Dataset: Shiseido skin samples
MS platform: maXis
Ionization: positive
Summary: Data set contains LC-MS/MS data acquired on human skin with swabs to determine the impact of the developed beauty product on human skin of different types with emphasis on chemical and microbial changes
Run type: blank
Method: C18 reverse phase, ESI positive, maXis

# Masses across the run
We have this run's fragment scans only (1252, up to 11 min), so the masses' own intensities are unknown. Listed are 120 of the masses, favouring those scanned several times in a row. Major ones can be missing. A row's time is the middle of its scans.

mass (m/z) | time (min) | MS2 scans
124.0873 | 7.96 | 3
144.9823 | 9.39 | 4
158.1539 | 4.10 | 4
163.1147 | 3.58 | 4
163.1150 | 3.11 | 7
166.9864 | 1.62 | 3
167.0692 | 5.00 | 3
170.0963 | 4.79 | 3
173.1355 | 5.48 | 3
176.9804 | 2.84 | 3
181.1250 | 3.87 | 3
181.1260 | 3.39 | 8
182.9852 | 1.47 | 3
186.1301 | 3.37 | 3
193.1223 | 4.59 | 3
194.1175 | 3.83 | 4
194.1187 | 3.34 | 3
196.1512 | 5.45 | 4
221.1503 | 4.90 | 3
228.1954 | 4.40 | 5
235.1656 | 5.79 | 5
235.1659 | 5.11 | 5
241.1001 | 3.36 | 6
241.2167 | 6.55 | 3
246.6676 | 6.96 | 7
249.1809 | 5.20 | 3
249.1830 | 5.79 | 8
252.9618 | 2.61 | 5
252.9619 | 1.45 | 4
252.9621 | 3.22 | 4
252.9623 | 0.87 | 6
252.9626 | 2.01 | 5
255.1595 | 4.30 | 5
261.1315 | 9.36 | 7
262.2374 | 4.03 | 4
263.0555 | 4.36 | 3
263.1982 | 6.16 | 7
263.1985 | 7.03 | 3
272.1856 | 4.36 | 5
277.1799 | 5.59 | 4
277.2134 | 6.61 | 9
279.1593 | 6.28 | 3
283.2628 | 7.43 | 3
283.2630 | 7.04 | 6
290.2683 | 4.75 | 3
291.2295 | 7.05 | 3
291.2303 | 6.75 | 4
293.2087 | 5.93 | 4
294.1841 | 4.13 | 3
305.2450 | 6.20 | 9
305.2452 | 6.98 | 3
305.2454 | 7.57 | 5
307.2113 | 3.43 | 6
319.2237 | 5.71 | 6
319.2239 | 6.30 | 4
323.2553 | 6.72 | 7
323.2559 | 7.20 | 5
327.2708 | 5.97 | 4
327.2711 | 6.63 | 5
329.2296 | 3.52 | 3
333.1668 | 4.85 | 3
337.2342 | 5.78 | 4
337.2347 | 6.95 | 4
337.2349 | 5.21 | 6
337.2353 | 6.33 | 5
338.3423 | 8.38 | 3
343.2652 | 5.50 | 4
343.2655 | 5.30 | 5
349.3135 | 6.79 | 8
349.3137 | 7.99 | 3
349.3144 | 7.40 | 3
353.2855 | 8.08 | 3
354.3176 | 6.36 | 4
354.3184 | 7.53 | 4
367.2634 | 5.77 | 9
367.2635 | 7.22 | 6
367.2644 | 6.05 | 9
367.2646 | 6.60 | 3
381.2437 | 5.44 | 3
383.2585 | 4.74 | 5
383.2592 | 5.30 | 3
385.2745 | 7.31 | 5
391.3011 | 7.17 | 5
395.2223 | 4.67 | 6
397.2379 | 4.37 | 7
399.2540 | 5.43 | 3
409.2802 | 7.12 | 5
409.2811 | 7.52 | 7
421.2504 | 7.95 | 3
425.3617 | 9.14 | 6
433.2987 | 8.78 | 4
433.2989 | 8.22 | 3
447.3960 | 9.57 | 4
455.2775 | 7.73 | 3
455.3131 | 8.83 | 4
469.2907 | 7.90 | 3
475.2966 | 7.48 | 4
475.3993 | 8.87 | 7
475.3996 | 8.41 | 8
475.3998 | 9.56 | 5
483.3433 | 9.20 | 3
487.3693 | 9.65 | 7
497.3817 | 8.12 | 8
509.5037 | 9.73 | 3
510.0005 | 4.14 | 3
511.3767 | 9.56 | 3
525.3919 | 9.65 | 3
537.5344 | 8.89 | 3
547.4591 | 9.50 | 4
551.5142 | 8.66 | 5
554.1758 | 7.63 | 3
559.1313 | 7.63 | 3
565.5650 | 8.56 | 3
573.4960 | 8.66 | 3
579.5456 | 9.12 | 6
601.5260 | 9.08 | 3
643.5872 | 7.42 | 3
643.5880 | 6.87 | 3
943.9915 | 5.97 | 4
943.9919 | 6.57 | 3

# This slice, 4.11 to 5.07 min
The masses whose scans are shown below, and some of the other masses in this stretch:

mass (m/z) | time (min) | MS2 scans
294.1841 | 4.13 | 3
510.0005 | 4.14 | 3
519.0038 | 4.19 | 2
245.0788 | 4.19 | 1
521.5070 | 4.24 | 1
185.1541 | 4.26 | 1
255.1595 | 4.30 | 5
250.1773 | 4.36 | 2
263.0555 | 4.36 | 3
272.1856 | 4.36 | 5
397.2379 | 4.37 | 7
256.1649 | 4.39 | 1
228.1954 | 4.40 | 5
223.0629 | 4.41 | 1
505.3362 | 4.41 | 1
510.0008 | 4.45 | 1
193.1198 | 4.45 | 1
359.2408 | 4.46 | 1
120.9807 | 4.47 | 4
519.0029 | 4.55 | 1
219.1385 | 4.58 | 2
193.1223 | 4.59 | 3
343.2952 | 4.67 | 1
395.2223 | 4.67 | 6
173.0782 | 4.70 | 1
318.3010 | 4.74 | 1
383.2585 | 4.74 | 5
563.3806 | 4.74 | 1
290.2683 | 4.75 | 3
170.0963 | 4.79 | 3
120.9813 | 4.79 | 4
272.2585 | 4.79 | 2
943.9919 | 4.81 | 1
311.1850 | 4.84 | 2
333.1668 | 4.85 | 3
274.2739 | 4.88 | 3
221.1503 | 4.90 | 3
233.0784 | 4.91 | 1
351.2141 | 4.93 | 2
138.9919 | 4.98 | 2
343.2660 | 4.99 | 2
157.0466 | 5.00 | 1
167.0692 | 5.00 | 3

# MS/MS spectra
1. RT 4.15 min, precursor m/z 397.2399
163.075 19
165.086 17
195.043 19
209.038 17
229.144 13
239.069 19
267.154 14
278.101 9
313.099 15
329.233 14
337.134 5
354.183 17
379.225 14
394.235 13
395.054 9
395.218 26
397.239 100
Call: Candidate ion formulas, none certain: C18H38O7P+ 0.42.

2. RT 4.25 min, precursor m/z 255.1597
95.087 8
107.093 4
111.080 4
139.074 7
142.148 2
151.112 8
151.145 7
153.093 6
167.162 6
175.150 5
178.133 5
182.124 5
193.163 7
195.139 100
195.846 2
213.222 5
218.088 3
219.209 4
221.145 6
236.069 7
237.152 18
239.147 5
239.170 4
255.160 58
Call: The ion is C14H23O4+. This ion alone may not settle the call.
Peak formulas, by exact mass:
- 95.087 C7H11+
- 139.074 C8H11O2+
- 151.112 C10H15O+
- 175.150 C13H19+ (CH4O4 lost)
- 195.139 C12H19O2+ (C2H4O2 lost)
- 255.160 C14H23O4+ (precursor)

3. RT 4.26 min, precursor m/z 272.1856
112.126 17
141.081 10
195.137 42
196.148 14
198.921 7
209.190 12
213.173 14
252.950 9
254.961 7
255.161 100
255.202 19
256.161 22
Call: C14H26NO4+; most likely C14H22O4 as [M+NH4]+. No structure assigned.
Peak formulas, by exact mass:
- 195.137 C12H19O2+ (C2H7NO2 lost)
- 255.161 C14H23O4+ (NH3 lost)

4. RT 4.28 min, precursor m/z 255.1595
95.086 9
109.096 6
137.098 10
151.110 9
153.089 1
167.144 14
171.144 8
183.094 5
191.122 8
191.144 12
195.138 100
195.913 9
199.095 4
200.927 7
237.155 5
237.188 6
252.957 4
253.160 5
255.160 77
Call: Elutes with scan 3, and the two masses fit one molecule, C14H22O4, as [M+NH4]+ there and [M+H]+ here. So this ion is probably C14H23O4+.
Peak formulas, by exact mass:
- 95.086 C7H11+
- 137.098 C9H13O+
- 151.110 C10H15O+
- 167.144 C11H19O+ (C3H4O3 lost)
- 191.144 C13H19O+ (CH2O2 + H2O lost)
- 195.138 C12H19O2+ (C2H4O2 lost)
- 199.095 C10H15O4+ (C4H8 lost)
- 255.160 C14H23O4+ (precursor)

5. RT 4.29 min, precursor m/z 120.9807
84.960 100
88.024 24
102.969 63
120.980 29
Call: Likely calcium adduct ion: CaCH5O4+. This scan alone may not settle the call.

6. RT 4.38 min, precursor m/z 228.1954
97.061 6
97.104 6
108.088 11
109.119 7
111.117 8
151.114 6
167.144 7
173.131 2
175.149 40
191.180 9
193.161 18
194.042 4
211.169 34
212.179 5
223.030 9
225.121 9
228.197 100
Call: The ion is C13H26NO2+.
Peak formulas, by exact mass:
- 111.117 C8H15+
- 151.114 C10H15O+
- 167.144 C11H19O+ (C2H7NO lost)
- 175.149 C13H19+ (2 H2O + NH3 lost)
- 193.161 C13H21O+ (H2O + NH3 lost)
- 211.169 C13H23O2+ (NH3 lost)
- 228.197 C13H26NO2+ (precursor)

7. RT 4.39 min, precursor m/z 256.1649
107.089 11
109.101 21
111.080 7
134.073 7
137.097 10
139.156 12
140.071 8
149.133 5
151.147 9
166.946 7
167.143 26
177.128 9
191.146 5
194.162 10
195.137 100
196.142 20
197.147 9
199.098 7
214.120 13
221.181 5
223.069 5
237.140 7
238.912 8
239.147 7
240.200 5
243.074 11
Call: Candidate ion formulas, none certain: C12H22N3O3+ 0.09. Precursor loses C3H6 to 214.120.

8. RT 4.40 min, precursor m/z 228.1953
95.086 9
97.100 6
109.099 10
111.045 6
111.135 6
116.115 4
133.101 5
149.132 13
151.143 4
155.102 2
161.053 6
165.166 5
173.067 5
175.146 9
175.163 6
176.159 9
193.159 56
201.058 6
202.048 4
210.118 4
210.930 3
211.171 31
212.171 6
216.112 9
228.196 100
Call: The ion is C13H26NO2+.
Peak formulas, by exact mass:
- 95.086 C7H11+
- 97.100 C7H13+
- 111.045 C6H7O2+
- 133.101 C10H13+
- 149.132 C11H17+
- 193.159 C13H21O+ (H2O + NH3 lost)
- 211.171 C13H23O2+ (NH3 lost)
- 228.196 C13H26NO2+ (precursor)

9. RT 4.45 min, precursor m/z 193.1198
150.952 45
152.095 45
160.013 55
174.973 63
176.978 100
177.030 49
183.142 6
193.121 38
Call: The ion is C10H18NaO2+. This ion alone may not settle the call. Much of the strong signal is not assigned to this ion.

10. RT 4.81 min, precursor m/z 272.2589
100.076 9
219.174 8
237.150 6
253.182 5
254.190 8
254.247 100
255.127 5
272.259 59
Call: The ion is C16H34NO2+.
Peak formulas, by exact mass:
- 100.076 C5H10NO+
- 254.247 C16H32NO+ (H2O lost)
- 272.259 C16H34NO2+ (precursor)

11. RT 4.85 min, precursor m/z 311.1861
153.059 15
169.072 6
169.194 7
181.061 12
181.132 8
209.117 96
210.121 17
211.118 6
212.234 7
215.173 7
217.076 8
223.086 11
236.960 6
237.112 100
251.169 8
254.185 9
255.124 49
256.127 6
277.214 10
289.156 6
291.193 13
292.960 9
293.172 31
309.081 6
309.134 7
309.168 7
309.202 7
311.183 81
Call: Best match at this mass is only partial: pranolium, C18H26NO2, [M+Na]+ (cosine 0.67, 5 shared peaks). Precursor loses C4H8 to 255.124. Fragments with one fitting formula: 169.194 C12H25+.

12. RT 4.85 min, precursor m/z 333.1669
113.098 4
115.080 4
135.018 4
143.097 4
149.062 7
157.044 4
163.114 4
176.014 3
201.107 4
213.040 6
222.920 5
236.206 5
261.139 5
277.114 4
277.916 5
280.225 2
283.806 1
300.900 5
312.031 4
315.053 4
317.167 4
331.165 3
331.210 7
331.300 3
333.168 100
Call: Ion formula probably C17H26NaO5+. This ion alone may not settle the call.

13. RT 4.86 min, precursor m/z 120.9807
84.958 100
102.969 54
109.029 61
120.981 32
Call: Likely inorganic or metal-containing ion. This scan alone may not settle the call.

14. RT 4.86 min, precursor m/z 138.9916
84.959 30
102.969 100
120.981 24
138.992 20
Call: Likely calcium adduct ion: CaCH7O5+.

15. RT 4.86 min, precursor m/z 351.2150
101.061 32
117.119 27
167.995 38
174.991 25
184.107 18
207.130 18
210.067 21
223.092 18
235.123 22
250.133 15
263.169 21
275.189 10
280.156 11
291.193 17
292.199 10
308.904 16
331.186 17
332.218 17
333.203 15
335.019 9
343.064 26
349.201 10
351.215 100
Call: Precursor loses H2O to 333.203, C2H4O2 to 291.193.

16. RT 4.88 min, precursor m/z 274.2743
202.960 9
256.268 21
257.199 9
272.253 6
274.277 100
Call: Ion formula probably C16H36NO2+.

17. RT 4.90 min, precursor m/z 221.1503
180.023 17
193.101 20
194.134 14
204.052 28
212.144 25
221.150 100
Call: Ion formula probably C12H22NaO2+. This ion alone may not settle the call.

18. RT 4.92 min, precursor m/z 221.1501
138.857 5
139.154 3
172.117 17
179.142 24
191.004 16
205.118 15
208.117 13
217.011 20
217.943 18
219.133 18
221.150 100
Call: Ion formula probably C12H22NaO2+. This ion alone may not settle the call.

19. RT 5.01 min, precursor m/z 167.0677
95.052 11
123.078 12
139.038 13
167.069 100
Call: C7H12NaO3+; most likely C7H12O3 as [M+Na]+. No structure assigned.
Chance of each structure for C7H12O3 [M+Na]+:
- Ethyl 2-methylacetoacetate, CCOC(=O)C(C)C(C)=O, p=0.28
- not listed, p=0.72
Peak formulas, by exact mass:
- 123.078 C6H12NaO+ (CO2 lost)
- 139.038 C5H8NaO3+ (C2H4 lost)
- 167.069 C7H12NaO3+ (precursor)

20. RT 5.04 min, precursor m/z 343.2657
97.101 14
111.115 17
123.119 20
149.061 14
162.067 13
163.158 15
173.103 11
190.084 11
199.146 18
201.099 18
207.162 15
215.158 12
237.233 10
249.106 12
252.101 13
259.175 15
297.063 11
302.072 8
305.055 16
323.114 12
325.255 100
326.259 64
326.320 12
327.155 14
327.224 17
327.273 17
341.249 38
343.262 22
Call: Candidate ion formulas, none certain: C23H35O2+ 0.88. Under C23H35O2+: peaks explained: 325.255 C23H33O+, 199.146 C15H19+, 149.061 C9H9O2+, 111.115 C8H15+, 97.101 C7H13+. Precursor loses H2O to 325.255.

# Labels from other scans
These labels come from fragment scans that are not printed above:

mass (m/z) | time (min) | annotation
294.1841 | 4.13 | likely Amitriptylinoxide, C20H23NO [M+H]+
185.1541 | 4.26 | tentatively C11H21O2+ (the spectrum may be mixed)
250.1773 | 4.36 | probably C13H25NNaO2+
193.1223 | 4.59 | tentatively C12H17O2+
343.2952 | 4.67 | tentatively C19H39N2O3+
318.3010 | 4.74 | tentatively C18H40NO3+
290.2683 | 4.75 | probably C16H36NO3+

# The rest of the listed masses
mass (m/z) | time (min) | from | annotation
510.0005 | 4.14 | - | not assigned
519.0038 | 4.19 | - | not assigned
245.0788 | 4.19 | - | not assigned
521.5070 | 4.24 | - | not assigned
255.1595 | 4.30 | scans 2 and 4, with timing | probably [M+H]+ of the molecule that gives 272.1856 (C14H22O4)
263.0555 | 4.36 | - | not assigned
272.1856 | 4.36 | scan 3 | probably C14H22O4 [M+NH4]+
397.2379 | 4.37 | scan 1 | not assigned
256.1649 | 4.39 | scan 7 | not assigned
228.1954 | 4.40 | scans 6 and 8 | C13H26NO2+
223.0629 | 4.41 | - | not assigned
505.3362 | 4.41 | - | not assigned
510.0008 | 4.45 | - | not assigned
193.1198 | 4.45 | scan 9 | probably C10H18NaO2+ (the spectrum may be mixed)
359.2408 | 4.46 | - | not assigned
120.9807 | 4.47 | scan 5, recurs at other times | probably a calcium adduct ion (perhaps background, or a peak's tail)
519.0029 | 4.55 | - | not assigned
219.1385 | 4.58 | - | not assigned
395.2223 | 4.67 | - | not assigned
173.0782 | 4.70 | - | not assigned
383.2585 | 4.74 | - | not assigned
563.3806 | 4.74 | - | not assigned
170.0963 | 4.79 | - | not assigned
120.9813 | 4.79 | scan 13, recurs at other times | probably an inorganic or metal-containing ion (perhaps background, or a peak's tail)
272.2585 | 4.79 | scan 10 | C16H34NO2+
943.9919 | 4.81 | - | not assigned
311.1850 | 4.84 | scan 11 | not assigned
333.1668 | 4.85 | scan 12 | tentatively C17H26NaO5+
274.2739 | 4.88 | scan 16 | tentatively C16H36NO2+
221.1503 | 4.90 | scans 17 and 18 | tentatively C12H22NaO2+
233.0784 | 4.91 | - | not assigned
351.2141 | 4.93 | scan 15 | not assigned
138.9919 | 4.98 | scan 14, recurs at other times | probably a calcium adduct ion (perhaps background, or a peak's tail)
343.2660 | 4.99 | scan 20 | not assigned
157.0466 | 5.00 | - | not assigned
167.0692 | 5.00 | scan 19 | probably C7H12O3 [M+Na]+

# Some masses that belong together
- At 4.36 min, 2 masses probably come from one molecule, C14H22O4: 272.1856 [M+NH4]+ and 255.1595 [M+H]+.